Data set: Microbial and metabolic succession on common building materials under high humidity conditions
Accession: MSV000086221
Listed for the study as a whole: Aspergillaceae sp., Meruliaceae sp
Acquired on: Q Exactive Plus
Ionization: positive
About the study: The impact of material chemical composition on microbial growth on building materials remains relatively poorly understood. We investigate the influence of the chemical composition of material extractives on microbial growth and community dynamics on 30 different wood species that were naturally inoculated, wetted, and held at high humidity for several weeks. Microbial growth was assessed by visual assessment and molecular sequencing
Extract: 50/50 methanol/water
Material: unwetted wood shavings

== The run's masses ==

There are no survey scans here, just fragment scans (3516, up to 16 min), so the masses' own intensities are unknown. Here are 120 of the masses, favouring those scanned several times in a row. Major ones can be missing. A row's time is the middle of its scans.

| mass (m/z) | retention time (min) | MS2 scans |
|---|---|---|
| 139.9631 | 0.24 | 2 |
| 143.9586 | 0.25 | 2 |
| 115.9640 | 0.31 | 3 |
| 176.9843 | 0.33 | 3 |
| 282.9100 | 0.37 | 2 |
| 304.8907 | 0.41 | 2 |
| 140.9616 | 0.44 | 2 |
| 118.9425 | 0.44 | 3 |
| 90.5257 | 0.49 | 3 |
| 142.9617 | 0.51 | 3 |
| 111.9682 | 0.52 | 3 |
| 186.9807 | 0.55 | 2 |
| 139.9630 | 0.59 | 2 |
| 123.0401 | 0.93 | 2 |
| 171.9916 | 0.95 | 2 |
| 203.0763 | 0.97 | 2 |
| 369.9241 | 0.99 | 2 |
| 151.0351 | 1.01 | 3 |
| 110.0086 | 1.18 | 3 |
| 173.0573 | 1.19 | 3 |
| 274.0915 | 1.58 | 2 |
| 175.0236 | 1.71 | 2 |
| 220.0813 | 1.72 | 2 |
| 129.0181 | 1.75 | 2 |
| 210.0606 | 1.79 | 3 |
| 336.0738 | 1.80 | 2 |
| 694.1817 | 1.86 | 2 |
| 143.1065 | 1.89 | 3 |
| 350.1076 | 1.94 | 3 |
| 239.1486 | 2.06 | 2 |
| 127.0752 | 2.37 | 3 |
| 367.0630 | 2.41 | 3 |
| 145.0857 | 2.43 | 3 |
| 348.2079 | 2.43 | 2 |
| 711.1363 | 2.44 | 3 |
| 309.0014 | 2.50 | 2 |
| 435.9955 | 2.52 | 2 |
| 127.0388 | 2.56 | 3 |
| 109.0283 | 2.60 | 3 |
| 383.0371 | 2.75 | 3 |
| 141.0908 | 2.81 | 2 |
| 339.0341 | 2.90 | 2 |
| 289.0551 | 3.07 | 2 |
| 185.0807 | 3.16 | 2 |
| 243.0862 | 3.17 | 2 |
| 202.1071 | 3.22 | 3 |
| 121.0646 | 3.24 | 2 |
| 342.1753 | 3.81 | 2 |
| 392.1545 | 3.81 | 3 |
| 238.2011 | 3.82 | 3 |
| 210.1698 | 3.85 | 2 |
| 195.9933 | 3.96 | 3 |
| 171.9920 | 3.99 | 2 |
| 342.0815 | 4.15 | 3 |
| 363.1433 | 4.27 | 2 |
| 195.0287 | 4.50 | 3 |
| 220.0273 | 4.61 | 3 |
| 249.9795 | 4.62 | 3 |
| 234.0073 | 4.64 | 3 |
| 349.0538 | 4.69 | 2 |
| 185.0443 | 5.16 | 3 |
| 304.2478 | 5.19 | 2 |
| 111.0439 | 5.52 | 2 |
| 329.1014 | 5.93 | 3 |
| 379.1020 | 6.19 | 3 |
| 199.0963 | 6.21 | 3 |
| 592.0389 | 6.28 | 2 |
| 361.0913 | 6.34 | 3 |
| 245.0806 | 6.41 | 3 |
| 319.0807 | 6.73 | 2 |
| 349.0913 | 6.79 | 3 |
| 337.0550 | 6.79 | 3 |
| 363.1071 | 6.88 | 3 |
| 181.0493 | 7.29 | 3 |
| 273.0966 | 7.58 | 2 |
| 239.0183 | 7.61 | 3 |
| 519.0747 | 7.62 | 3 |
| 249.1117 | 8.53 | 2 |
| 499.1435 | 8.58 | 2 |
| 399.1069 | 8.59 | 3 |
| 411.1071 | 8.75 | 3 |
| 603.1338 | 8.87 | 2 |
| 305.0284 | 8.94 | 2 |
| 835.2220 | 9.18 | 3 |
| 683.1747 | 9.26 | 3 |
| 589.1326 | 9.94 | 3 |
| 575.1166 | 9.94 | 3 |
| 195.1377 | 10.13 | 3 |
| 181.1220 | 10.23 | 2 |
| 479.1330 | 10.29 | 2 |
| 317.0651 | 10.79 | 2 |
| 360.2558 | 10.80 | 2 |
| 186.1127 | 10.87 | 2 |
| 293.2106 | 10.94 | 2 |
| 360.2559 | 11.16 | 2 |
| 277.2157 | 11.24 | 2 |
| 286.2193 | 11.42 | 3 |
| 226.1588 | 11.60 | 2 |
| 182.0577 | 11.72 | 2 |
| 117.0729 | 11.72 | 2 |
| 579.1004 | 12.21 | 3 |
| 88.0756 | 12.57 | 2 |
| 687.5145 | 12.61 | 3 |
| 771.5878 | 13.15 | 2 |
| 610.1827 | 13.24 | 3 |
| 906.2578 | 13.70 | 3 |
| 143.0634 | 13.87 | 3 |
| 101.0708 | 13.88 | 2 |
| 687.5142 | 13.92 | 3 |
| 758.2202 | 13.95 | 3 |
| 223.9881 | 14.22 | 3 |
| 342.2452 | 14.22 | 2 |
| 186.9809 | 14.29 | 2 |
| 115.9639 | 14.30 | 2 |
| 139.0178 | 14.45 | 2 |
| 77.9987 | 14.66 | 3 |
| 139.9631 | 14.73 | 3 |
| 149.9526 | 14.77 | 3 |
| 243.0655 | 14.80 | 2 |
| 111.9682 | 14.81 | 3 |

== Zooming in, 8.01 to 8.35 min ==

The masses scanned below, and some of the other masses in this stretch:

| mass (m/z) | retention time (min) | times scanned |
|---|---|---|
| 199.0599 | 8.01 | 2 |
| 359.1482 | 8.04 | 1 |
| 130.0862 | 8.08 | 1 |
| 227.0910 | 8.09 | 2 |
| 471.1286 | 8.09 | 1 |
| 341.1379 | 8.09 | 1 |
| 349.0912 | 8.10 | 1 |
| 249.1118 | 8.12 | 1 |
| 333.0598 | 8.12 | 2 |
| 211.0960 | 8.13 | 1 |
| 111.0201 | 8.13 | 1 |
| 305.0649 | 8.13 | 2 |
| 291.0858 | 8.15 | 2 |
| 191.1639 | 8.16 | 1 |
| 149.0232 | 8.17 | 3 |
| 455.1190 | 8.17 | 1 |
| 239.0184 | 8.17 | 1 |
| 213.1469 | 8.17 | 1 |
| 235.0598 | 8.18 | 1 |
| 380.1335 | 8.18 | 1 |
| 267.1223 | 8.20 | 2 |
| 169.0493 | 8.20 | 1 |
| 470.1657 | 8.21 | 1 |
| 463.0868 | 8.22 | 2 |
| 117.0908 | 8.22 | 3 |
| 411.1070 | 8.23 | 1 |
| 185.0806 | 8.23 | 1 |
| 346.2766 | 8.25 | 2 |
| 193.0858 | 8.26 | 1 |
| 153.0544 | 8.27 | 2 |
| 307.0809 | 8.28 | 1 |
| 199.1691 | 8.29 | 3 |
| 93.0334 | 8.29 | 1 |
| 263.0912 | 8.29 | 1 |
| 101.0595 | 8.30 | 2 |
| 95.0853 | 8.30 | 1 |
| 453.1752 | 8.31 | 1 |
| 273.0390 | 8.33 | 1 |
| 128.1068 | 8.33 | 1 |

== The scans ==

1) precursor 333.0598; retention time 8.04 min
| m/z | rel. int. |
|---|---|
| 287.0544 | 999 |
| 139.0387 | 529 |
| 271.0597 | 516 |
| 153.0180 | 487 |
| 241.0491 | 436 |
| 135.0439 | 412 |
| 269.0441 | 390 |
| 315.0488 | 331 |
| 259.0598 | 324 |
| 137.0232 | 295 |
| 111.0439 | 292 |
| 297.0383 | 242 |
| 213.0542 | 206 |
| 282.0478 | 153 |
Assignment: Likely formula C16H12O8 ([M+H]+, ion C16H13O8+). Confidence 0.95.
Assigned peaks:
  315.0488 C16H11O7+ (H2O lost)
  297.0383 C16H9O6+ (2 H2O lost)
  287.0544 C15H11O6+ (CH2O2 lost)
  271.0597 C15H11O5+ (CH2O3 lost)
  269.0441 C15H9O5+ (CH2O2 + H2O lost)
  259.0598 C14H11O5+ (C2H2O3 lost)
  241.0491 C14H9O4+ (C2H4O4 lost)
  213.0542 C13H9O3+
  153.0180 C7H5O4+
  139.0387 C7H7O3+
  137.0232 C7H5O3+
  135.0439 C8H7O2+
  111.0439 C6H7O2+

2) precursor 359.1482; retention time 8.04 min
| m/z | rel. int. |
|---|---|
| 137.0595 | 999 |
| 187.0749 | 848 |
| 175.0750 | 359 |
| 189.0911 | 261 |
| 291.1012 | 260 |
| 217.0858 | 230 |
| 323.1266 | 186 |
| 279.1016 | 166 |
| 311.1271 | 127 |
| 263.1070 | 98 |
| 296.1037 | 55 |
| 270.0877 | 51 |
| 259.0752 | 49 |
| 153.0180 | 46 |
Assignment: C20H22O6, [M+H]+: pinoresinol or an isomer (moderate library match). COc1cc(C2OCC3C(c4ccc(O)c(OC)c4)OCC23)ccc1O. Class: Furanoid lignans.
Assigned peaks:
  323.1266 C20H19O4+ (2 H2O lost)
  311.1271 C19H19O4+ (CH4O2 lost)
  291.1012 C19H15O3+
  279.1016 C18H15O3+
  263.1070 C18H15O2+
  259.0752 C18H11O2+
  217.0858 C13H13O3+
  189.0911 C12H13O2+
  187.0749 C12H11O2+
  175.0750 C11H11O2+
  137.0595 C8H9O2+

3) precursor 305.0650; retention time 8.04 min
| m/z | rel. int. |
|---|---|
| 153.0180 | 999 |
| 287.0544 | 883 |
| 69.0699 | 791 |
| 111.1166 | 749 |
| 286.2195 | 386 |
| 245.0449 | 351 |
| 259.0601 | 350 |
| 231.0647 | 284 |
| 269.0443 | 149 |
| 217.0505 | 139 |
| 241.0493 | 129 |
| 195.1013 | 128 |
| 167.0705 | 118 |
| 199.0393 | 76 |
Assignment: The ion is C15H13O7+. Confidence 1.00.
Assigned peaks:
  287.0544 C15H11O6+ (H2O lost)
  269.0443 C15H9O5+ (2 H2O lost)
  259.0601 C14H11O5+ (CH2O2 lost)
  245.0449 C13H9O5+ (C2H4O2 lost)
  241.0493 C14H9O4+ (CH2O2 + H2O lost)
  231.0647 C13H11O4+ (C2H2O3 lost)
  199.0393 C12H7O3+
  153.0180 C7H5O4+

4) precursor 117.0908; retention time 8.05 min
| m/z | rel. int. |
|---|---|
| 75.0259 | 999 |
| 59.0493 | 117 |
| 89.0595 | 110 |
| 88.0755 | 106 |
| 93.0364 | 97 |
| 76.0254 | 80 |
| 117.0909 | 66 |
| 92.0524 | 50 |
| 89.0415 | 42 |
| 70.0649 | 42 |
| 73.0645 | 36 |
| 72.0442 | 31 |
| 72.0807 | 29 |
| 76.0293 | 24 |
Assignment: The ion is C6H13O2+. This scan alone may not settle the call. Some main peaks are unassigned, so the spectrum may be mixed.

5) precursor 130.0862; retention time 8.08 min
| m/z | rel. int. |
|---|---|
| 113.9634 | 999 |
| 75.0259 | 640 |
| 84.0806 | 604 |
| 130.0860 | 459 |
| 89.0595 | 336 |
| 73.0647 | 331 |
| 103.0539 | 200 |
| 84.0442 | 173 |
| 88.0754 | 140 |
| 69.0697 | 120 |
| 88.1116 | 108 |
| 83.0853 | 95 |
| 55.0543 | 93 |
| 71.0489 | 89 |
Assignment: The ion is C6H12NO2+.

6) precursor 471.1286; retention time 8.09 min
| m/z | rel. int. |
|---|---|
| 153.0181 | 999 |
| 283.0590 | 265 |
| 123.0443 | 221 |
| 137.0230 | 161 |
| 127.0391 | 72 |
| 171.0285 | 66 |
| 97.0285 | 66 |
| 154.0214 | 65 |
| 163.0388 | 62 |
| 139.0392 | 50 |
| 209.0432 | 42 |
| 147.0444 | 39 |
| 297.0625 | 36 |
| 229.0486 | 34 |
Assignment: Ion formula probably C24H23O10+. This ion alone may not settle the call. Confidence 0.68.
Assigned peaks:
  283.0590 C16H11O5+
  209.0432 C10H9O5+
  171.0285 C7H7O5+
  163.0388 C9H7O3+
  153.0181 C7H5O4+
  139.0392 C7H7O3+
  137.0230 C7H5O3+
  127.0391 C6H7O3+
  123.0443 C7H7O2+
  97.0285 C5H5O2+

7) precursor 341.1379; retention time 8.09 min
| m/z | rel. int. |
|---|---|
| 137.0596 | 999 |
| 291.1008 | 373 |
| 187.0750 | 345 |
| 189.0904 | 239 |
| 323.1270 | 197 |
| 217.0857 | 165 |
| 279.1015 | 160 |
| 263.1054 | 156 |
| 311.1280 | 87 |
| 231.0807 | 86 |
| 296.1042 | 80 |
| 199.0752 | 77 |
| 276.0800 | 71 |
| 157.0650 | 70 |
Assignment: Comes out with scan 2, and the two masses fit one molecule, C20H22O6, as [M+H]+ there and [M+H-H2O]+ here. The ion is then C20H21O5+.
Assigned peaks:
  323.1270 C20H19O4+ (H2O lost)
  311.1280 C19H19O4+ (CH2O lost)
  291.1008 C19H15O3+
  279.1015 C18H15O3+ (C2H6O2 lost)
  263.1054 C18H15O2+ (C2H6O3 lost)
  231.0807 C17H11O+
  217.0857 C13H13O3+
  199.0752 C13H11O2+
  189.0904 C12H13O2+
  187.0750 C12H11O2+
  157.0650 C11H9O+
  137.0596 C8H9O2+

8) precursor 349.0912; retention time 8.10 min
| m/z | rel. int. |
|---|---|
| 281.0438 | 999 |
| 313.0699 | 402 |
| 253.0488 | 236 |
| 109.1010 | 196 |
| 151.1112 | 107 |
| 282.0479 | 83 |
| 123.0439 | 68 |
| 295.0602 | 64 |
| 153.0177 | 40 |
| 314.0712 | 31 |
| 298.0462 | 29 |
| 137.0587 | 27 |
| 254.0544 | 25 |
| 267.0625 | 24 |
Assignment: Ion formula probably C17H17O8+. Confidence 0.85.
Assigned peaks:
  313.0699 C17H13O6+ (2 H2O lost)
  295.0602 C17H11O5+ (3 H2O lost)
  281.0438 C16H9O5+
  253.0488 C15H9O4+
  153.0177 C7H5O4+
  123.0439 C7H7O2+

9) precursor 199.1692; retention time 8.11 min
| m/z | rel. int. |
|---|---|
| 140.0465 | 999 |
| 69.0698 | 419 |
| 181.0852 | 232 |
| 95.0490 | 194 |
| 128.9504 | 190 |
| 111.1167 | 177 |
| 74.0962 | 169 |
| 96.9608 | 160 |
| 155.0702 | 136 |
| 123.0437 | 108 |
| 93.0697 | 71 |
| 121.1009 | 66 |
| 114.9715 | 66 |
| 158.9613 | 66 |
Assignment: Likely formula C12H22O2 ([M+H]+, ion C12H23O2+). Some main peaks are unassigned, so the spectrum may be mixed.

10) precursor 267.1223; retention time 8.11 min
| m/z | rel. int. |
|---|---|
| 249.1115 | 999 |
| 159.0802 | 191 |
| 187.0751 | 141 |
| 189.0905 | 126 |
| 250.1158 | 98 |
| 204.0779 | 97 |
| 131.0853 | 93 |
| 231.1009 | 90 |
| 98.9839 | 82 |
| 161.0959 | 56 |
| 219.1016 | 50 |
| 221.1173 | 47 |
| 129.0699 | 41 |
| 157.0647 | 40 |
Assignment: Likely formula C14H18O5 ([M+H]+, ion C14H19O5+). Confidence 0.94.
Assigned peaks:
  249.1115 C14H17O4+ (H2O lost)
  231.1009 C14H15O3+ (2 H2O lost)
  221.1173 C13H17O3+ (CH2O2 lost)
  219.1016 C13H15O3+ (CH4O2 lost)
  189.0905 C12H13O2+ (C2H6O3 lost)
  187.0751 C12H11O2+
  161.0959 C11H13O+
  159.0802 C11H11O+
  131.0853 C10H11+
  129.0699 C10H9+

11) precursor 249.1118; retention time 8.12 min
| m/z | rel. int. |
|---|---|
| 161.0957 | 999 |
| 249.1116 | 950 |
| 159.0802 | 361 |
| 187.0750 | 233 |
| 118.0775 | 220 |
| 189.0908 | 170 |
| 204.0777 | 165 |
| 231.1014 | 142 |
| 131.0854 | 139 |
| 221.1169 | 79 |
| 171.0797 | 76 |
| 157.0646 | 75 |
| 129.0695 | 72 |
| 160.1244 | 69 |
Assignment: Elutes with scan 10, and the two masses fit one molecule, C14H18O5, as [M+H]+ there and [M+H-H2O]+ here. The ion is then C14H17O4+.
Assigned peaks:
  249.1116 C14H17O4+ (precursor)
  231.1014 C14H15O3+ (H2O lost)
  221.1169 C13H17O3+ (CO lost)
  204.0777 C12H12O3+•
  189.0908 C12H13O2+ (C2H4O2 lost)
  187.0750 C12H11O2+ (C2H6O2 lost)
  171.0797 C12H11O+ (C2H6O3 lost)
  161.0957 C11H13O+ (C3H4O3 lost)
  159.0802 C11H11O+ (C3H6O3 lost)
  157.0646 C11H9O+ (C3H8O3 lost)
  131.0854 C10H11+
  129.0695 C10H9+
  118.0775 C9H10+•

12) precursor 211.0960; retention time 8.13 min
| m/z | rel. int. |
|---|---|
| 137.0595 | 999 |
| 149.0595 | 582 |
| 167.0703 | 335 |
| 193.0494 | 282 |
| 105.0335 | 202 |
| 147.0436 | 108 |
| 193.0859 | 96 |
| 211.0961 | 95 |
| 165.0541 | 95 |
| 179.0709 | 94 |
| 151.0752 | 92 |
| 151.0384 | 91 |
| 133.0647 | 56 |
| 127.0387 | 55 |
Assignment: The ion is C11H15O4+. Confidence 1.00.
Assigned peaks:
  211.0961 C11H15O4+ (precursor)
  193.0859 C11H13O3+ (H2O lost)
  179.0709 C10H11O3+ (CH4O lost)
  167.0703 C9H11O3+ (C2H4O lost)
  165.0541 C9H9O3+ (C2H6O lost)
  151.0752 C9H11O2+ (C2H4O2 lost)
  151.0384 C8H7O3+ (C3H8O lost)
  149.0595 C9H9O2+ (C2H6O2 lost)
  147.0436 C9H7O2+
  137.0595 C8H9O2+ (C3H6O2 lost)
  133.0647 C9H9O+ (C2H6O3 lost)
  127.0387 C6H7O3+ (C5H8O lost)
  105.0335 C7H5O+

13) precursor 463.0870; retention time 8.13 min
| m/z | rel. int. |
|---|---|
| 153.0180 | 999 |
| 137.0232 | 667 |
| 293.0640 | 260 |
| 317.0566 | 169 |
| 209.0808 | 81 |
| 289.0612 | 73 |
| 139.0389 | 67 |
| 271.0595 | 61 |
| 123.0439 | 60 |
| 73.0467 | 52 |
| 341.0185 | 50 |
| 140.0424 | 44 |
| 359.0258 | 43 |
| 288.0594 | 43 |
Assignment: The ion is C21H19O12+. Confidence 0.99.
Assigned peaks:
  359.0258 C13H11O12+
  293.0640 C14H13O7+
  271.0595 C15H11O5+
  209.0808 C11H13O4+
  153.0180 C7H5O4+
  139.0389 C7H7O3+
  137.0232 C7H5O3+
  123.0439 C7H7O2+

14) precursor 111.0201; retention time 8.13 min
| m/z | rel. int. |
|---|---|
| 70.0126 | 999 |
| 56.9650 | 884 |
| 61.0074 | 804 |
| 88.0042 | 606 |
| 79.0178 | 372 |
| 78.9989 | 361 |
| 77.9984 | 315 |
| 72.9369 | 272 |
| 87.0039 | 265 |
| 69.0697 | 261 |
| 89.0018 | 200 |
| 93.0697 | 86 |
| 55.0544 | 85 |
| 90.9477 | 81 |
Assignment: Unassigned.

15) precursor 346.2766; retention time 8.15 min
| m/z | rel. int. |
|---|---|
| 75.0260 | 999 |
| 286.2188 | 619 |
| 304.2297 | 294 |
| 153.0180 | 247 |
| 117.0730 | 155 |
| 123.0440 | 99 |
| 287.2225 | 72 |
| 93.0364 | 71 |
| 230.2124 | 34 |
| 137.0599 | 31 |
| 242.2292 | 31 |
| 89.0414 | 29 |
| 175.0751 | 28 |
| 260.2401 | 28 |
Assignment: Neutral losses: C3H6 to 304.2297. Tentative formulas, best first: C19H40NO2S+ 0.57. Top candidate: [M+H]+ of C19H39NO2S. If C19H40NO2S+: assigned ions: 304.2297 C16H34NO2S+, 286.2188 C16H32NOS+, 117.0730 C6H13S+, 93.0364 C3H9OS+, 75.0260 C3H7S+.

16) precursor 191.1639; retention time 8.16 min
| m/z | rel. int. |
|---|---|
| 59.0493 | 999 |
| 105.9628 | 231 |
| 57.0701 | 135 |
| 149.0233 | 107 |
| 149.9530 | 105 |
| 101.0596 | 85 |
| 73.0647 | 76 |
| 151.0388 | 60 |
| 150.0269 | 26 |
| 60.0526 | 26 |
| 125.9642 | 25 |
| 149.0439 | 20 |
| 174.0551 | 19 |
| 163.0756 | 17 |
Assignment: Likely formula C10H22O3 ([M+H]+, ion C10H23O3+). Confidence 0.92. Class: Organooxygen compounds.
Ranked candidates for C10H22O3 [M+H]+:
  1-(1-butoxypropan-2-yloxy)propan-2-ol, CCCCOCC(C)OCC(C)O: 0.20
  2-(2-butoxypropoxy)propan-1-ol, CCCCOC(C)COC(C)CO: 0.04
  none of these: 0.76
Assigned peaks:
  101.0596 C5H9O2+
  73.0647 C4H9O+
  59.0493 C3H7O+
  57.0701 C4H9+

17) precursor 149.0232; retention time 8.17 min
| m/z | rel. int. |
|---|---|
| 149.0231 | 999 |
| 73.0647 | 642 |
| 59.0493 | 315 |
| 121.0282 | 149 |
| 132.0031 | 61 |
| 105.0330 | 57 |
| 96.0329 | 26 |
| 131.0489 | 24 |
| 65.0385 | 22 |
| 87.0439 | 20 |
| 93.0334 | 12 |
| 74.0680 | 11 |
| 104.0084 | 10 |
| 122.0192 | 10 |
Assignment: Ion formula probably C8H5O3+. The call may need more than this one scan.

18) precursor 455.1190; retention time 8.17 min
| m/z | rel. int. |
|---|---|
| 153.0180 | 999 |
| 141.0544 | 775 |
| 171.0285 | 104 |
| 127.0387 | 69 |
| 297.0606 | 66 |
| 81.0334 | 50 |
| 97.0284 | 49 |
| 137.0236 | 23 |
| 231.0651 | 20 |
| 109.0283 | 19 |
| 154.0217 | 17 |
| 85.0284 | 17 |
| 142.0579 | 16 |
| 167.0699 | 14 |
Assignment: Likely formula C20H22O12 ([M+H]+, ion C20H23O12+). Confidence 0.98. Class: Organooxygen compounds.
Assigned peaks:
  297.0606 C13H13O8+
  171.0285 C7H7O5+
  153.0180 C7H5O4+
  141.0544 C7H9O3+
  127.0387 C6H7O3+
  97.0284 C5H5O2+
  81.0334 C5H5O+

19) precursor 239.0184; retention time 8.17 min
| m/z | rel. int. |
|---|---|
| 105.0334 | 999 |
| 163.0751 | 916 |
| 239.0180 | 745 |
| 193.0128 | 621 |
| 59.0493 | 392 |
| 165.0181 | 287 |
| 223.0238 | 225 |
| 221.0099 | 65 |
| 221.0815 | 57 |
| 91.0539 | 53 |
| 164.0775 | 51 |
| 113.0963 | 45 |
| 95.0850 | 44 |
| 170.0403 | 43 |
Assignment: Likely formula C10H6O7 ([M+H]+, ion C10H7O7+). Confidence 0.92.
Assigned peaks:
  239.0180 C10H7O7+ (precursor)
  193.0128 C9H5O5+ (CH2O2 lost)
  165.0181 C8H5O4+ (C2H2O3 lost)
  105.0334 C7H5O+

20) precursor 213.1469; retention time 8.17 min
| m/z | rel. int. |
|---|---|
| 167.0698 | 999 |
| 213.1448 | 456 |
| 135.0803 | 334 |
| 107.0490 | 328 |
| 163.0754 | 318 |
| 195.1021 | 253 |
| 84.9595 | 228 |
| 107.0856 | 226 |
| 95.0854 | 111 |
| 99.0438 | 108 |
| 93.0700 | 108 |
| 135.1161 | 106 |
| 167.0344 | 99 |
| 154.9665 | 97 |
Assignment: Ion formula probably C10H22NaO3+. This ion alone may not settle the call. Some main peaks are unassigned, so the spectrum may be mixed.

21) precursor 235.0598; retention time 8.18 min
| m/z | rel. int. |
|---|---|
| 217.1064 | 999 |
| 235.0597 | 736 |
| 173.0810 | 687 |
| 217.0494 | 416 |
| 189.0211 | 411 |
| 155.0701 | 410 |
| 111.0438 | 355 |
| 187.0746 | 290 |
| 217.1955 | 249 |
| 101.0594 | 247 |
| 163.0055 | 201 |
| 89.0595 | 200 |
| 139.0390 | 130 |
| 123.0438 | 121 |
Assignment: Likely formula C12H10O5 ([M+H]+, ion C12H11O5+).

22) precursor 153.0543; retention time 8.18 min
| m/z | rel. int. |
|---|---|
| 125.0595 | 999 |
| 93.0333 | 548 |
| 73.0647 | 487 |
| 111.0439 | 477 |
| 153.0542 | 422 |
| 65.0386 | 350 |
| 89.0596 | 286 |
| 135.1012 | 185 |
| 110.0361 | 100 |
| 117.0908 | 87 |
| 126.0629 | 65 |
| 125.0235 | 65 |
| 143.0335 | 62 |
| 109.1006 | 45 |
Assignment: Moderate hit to Vanillin, COc1cc(C=O)ccc1O; C8H8O3 as [M+H]+. The formula is firmer than the structure. Ambiguous: 3-Methylsalicylic acid (Cc1cccc(C(=O)O)c1O) fits too. (Benzenoids / Phenols).
Assigned peaks:
  153.0542 C8H9O3+ (precursor)
  125.0595 C7H9O2+ (CO lost)
  111.0439 C6H7O2+ (C2H2O lost)
  110.0361 C6H6O2+•
  93.0333 C6H5O+ (C2H4O2 lost)
  65.0386 C5H5+ (C3H4O3 lost)

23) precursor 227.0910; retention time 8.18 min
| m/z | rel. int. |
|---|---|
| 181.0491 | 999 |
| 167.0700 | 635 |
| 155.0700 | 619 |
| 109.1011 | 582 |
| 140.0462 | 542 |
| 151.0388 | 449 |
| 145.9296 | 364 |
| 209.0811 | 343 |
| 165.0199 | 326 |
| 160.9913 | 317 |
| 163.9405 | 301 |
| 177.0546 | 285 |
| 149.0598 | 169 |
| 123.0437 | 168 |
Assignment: Likely formula C11H14O5 ([M+H]+, ion C11H15O5+). Confidence 0.91. Class: Organooxygen compounds.
Ranked candidates for C11H14O5 [M+H]+:
  COc1cc(C(=O)CCO)cc(OC)c1O: 0.18
  none of these: 0.82
Assigned peaks:
  209.0811 C11H13O4+ (H2O lost)
  181.0491 C9H9O4+ (C2H6O lost)
  177.0546 C10H9O3+
  167.0700 C9H11O3+ (C2H4O2 lost)
  155.0700 C8H11O3+ (C3H4O2 lost)
  151.0388 C8H7O3+ (C3H8O2 lost)
  149.0598 C9H9O2+ (C2H6O3 lost)
  140.0462 C7H8O3+•
  123.0437 C7H7O2+
  109.1011 C8H13+

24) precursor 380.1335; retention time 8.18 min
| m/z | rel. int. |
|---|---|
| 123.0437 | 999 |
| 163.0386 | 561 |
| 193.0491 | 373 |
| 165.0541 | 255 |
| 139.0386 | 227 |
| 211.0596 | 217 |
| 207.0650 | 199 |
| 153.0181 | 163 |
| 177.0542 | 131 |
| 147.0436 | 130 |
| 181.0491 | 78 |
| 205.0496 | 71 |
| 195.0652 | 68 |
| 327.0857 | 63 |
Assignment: Likely formula C18H18O8 ([M+NH4]+, ion C18H22NO8+). Confidence 0.98. Class: Flavonoids.
Assigned peaks:
  327.0857 C18H15O6+ (2 H2O + NH3 lost)
  211.0596 C10H11O5+
  207.0650 C11H11O4+
  205.0496 C11H9O4+
  195.0652 C10H11O4+
  193.0491 C10H9O4+
  181.0491 C9H9O4+
  177.0542 C10H9O3+
  165.0541 C9H9O3+
  163.0386 C9H7O3+
  153.0181 C7H5O4+
  147.0436 C9H7O2+
  139.0386 C7H7O3+
  123.0437 C7H7O2+

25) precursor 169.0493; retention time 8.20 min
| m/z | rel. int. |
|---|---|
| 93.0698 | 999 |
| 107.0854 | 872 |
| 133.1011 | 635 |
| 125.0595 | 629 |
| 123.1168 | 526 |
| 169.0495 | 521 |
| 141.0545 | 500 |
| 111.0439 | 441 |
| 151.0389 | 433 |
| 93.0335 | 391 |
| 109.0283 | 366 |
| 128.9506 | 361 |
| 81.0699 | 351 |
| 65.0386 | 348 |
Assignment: Likely formula C8H8O4 ([M+H]+, ion C8H9O4+). Confidence 0.96.
Ranked candidates for C8H8O4 [M+H]+:
  2,6-Dimethoxyquinone, COC1=CC(=O)C=C(OC)C1=O: 0.16
  2,5-Dimethoxy-1,4-benzoquinone, COC1=CC(=O)C(OC)=CC1=O: 0.10
  4,5-dimethoxycyclohexa-3,5-diene-1,2-dione, COC1=CC(=O)C(=O)C=C1OC: 0.04
  3,5-dimethoxycyclohexa-3,5-diene-1,2-dione, COC1=CC(=O)C(=O)C(OC)=C1: 0.04
  none of these: 0.66
Assigned peaks:
  169.0495 C8H9O4+ (precursor)
  151.0389 C8H7O3+ (H2O lost)
  141.0545 C7H9O3+ (CO lost)
  125.0595 C7H9O2+ (CO2 lost)
  111.0439 C6H7O2+ (C2H2O2 lost)
  109.0283 C6H5O2+ (C2H4O2 lost)
  93.0335 C6H5O+ (C2H4O3 lost)
  81.0699 C6H9+ (C2O4 lost)
  65.0386 C5H5+

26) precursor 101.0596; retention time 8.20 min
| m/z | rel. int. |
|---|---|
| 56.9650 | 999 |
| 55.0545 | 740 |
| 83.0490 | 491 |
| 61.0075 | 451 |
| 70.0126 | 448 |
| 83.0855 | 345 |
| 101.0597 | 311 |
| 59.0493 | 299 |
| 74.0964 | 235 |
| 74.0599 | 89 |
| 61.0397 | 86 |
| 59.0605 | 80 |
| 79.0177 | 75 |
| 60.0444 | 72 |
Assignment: The ion is C5H9O2+. Possibly formed in the source.

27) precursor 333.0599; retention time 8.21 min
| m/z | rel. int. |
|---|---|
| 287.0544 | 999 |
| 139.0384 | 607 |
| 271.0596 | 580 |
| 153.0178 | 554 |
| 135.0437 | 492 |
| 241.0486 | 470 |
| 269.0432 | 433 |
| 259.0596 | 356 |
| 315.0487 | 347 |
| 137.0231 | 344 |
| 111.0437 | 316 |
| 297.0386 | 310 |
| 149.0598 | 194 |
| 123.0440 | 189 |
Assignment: The ion is C16H13O8+. Confidence 1.00.
Assigned peaks:
  315.0487 C16H11O7+ (H2O lost)
  297.0386 C16H9O6+ (2 H2O lost)
  287.0544 C15H11O6+ (CH2O2 lost)
  271.0596 C15H11O5+ (CH2O3 lost)
  269.0432 C15H9O5+ (CH2O2 + H2O lost)
  259.0596 C14H11O5+ (C2H2O3 lost)
  241.0486 C14H9O4+ (C2H4O4 lost)
  153.0178 C7H5O4+
  149.0598 C9H9O2+
  139.0384 C7H7O3+
  137.0231 C7H5O3+
  135.0437 C8H7O2+
  123.0440 C7H7O2+
  111.0437 C6H7O2+

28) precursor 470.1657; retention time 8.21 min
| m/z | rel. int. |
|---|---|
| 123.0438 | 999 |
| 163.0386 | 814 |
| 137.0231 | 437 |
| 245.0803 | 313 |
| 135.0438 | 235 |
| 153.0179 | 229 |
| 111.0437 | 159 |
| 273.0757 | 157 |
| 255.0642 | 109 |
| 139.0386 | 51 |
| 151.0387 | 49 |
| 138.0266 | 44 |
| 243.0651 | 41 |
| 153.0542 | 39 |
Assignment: Likely formula C21H24O11 ([M+NH4]+, ion C21H28NO11+). Confidence 0.99.
Assigned peaks:
  273.0757 C15H13O5+
  255.0642 C15H11O4+
  245.0803 C14H13O4+
  243.0651 C14H11O4+
  163.0386 C9H7O3+
  153.0179 C7H5O4+
  151.0387 C8H7O3+
  139.0386 C7H7O3+
  137.0231 C7H5O3+
  135.0438 C8H7O2+
  123.0438 C7H7O2+
  111.0437 C6H7O2+

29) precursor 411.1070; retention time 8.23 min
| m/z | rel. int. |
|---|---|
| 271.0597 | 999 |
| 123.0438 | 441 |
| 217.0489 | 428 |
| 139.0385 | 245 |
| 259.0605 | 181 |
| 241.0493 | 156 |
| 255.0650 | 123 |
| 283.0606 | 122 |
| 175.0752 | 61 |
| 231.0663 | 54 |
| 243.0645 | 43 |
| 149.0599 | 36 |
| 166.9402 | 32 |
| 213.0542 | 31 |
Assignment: The ion is C22H19O8+. Confidence 1.00.
Assigned peaks:
  283.0606 C16H11O5+
  271.0597 C15H11O5+
  259.0605 C14H11O5+
  255.0650 C15H11O4+
  243.0645 C14H11O4+
  241.0493 C14H9O4+
  217.0489 C12H9O4+
  175.0752 C11H11O2+
  139.0385 C7H7O3+
  123.0438 C7H7O2+

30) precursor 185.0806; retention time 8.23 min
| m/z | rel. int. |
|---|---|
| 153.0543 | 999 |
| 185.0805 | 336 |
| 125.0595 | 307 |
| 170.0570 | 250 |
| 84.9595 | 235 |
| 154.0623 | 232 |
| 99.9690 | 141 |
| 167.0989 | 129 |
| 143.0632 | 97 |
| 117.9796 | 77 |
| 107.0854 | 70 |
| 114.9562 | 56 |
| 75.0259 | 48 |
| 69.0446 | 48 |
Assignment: Likely formula C9H12O4 ([M+H]+, ion C9H13O4+). Confidence 0.99.
Assigned peaks:
  185.0805 C9H13O4+ (precursor)
  170.0570 C8H10O4+•
  154.0623 C8H10O3+•
  153.0543 C8H9O3+ (CH4O lost)
  125.0595 C7H9O2+ (C2H4O2 lost)
  107.0854 C8H11+ (CH2O4 lost)

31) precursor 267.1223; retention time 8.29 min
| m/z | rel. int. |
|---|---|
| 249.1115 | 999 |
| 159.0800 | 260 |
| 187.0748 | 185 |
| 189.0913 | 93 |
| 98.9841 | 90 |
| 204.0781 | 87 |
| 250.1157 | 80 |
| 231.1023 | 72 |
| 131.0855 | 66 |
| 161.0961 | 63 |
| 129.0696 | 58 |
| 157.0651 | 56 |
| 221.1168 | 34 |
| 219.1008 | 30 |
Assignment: Likely formula C14H18O5 ([M+H]+, ion C14H19O5+). Confidence 0.92.
Assigned peaks:
  249.1115 C14H17O4+ (H2O lost)
  231.1023 C14H15O3+ (2 H2O lost)
  189.0913 C12H13O2+ (C2H6O3 lost)
  187.0748 C12H11O2+
  161.0961 C11H13O+
  159.0800 C11H11O+
  157.0651 C11H9O+
  131.0855 C10H11+
  129.0696 C10H9+

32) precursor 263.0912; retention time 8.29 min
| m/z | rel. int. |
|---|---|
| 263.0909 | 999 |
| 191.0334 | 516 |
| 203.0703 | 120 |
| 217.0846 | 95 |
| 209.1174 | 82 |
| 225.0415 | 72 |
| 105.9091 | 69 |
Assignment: Likely formula C14H14O5 ([M+H]+, ion C14H15O5+). Confidence 0.94.
Ranked candidates for C14H14O5 [M+H]+:
  Khellactone, CC1(C)Oc2ccc3ccc(=O)oc3c2C(O)C1O: 0.26
  Rutaretin, CC(C)(O)C1Cc2cc3ccc(=O)oc3c(O)c2O1: 0.11
  CC1(C)Oc2ccc3c(=O)ccoc3c2C(O)C1O: 0.09
  Smyrindiol, CC(C)(O)C1Oc2cc3oc(=O)ccc3cc2C1O: 0.05
  CC1(C)Oc2cc3oc(=O)ccc3cc2C(O)C1O: 0.03
  none of these: 0.46
Assigned peaks:
  263.0909 C14H15O5+ (precursor)
  217.0846 C13H13O3+ (CH2O2 lost)
  203.0703 C12H11O3+ (C2H4O2 lost)
  191.0334 C10H7O4+ (C4H8O lost)

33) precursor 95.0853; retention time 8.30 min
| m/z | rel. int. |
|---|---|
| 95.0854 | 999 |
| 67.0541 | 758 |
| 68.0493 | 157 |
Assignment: The ion is C7H11+. Confidence 1.00.
Assigned peaks:
  95.0854 C7H11+ (precursor)
  67.0541 C5H7+ (C2H4 lost)

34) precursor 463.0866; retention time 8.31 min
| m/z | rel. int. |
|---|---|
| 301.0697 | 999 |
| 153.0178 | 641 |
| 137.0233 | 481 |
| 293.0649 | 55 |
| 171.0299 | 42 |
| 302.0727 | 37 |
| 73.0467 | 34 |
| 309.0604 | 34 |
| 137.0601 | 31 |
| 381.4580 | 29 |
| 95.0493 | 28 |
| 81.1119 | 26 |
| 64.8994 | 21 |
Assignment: The ion is C21H19O12+. Confidence 0.99.
Assigned peaks:
  301.0697 C16H13O6+
  293.0649 C14H13O7+
  153.0178 C7H5O4+
  137.0233 C7H5O3+

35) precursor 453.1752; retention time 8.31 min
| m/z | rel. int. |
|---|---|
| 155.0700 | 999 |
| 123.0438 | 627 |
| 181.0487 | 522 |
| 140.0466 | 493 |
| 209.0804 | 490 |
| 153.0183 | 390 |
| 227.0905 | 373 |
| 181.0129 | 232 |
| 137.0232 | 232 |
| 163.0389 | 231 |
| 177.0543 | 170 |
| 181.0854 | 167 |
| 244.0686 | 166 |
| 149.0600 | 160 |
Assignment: The ion is C22H29O10+. Confidence 1.00. Class: Organooxygen compounds.
Assigned peaks:
  227.0905 C11H15O5+
  209.0804 C11H13O4+
  181.0854 C10H13O3+
  181.0487 C9H9O4+
  181.0129 C8H5O5+
  177.0543 C10H9O3+
  163.0389 C9H7O3+
  155.0700 C8H11O3+
  153.0183 C7H5O4+
  149.0600 C9H9O2+
  140.0466 C7H8O3+•
  137.0232 C7H5O3+
  123.0438 C7H7O2+

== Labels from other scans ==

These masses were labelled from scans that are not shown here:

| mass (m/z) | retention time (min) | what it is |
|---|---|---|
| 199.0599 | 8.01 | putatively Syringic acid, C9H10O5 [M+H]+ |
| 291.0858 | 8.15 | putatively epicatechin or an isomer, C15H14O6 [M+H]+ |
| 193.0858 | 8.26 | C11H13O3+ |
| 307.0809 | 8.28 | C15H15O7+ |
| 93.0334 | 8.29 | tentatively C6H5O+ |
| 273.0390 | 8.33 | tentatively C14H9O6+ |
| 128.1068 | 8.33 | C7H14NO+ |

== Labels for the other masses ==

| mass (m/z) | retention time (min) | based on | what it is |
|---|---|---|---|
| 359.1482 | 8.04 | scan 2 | tentatively pinoresinol or an isomer, C20H22O6 [M+H]+ |
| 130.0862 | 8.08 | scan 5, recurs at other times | probably C6H12NO2+ (perhaps background, or a peak's tail) |
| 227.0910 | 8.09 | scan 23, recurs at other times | probably C11H14O5 [M+H]+ (perhaps background, or a peak's tail) |
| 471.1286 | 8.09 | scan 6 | tentatively C24H23O10+ |
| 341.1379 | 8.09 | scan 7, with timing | probably [M+H-H2O]+ of the molecule that gives 359.1482 (tentatively pinoresinol or an isomer) |
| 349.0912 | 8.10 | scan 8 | tentatively C17H17O8+ |
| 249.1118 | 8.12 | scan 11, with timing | probably [M+H-H2O]+ of the molecule that gives 267.1223 (C14H18O5) |
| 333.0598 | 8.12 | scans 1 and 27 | probably C16H12O8 [M+H]+ |
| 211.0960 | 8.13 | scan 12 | C11H15O4+ |
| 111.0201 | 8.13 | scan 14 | unknown |
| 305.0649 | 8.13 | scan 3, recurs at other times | C15H13O7+ (perhaps background, or a peak's tail) |
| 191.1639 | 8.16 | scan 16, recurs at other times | probably C10H22O3 [M+H]+ (perhaps background, or a peak's tail) |
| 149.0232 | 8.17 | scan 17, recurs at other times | tentatively C8H5O3+ (perhaps background, or a peak's tail) |
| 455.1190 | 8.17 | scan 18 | probably C20H22O12 [M+H]+ |
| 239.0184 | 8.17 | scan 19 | probably C10H6O7 [M+H]+ |
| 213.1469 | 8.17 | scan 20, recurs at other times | tentatively C10H22NaO3+ (the spectrum may be mixed) (perhaps background, or a peak's tail) |
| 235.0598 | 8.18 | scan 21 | probably C12H10O5 [M+H]+ |
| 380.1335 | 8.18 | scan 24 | probably C18H18O8 [M+NH4]+ |
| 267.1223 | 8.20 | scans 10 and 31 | probably C14H18O5 [M+H]+ |
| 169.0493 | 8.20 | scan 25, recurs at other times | probably C8H8O4 [M+H]+ (perhaps background, or a peak's tail) |
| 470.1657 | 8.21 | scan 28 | probably C21H24O11 [M+NH4]+ |
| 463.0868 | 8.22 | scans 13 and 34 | C21H19O12+ |
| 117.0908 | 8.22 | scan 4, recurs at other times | probably C6H13O2+ (the spectrum may be mixed) (perhaps background, or a peak's tail) |
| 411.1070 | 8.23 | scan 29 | C22H19O8+ |
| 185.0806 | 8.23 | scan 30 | probably C9H12O4 [M+H]+ |
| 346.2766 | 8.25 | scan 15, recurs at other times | unknown (perhaps background, or a peak's tail) |
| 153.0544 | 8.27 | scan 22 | tentatively Vanillin or an isomer, C8H8O3 [M+H]+ |
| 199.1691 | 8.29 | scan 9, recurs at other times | probably C12H22O2 [M+H]+ (the spectrum may be mixed) (perhaps background, or a peak's tail) |
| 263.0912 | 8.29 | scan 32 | probably C14H14O5 [M+H]+ |
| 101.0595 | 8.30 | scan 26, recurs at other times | probably C5H9O2+ (perhaps background, or a peak's tail) |
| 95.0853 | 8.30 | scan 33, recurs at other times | C7H11+ (perhaps background, or a peak's tail) |
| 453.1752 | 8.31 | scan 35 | C22H29O10+ |

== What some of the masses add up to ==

- At 8.04 min, 2 masses probably come from one molecule, tentatively pinoresinol or an isomer (C20H22O6): 359.1482 [M+H]+ and 341.1379 [M+H-H2O]+.
- At 8.20 min, 2 masses probably come from one molecule, C14H18O5: 267.1223 [M+H]+ and 249.1118 [M+H-H2O]+.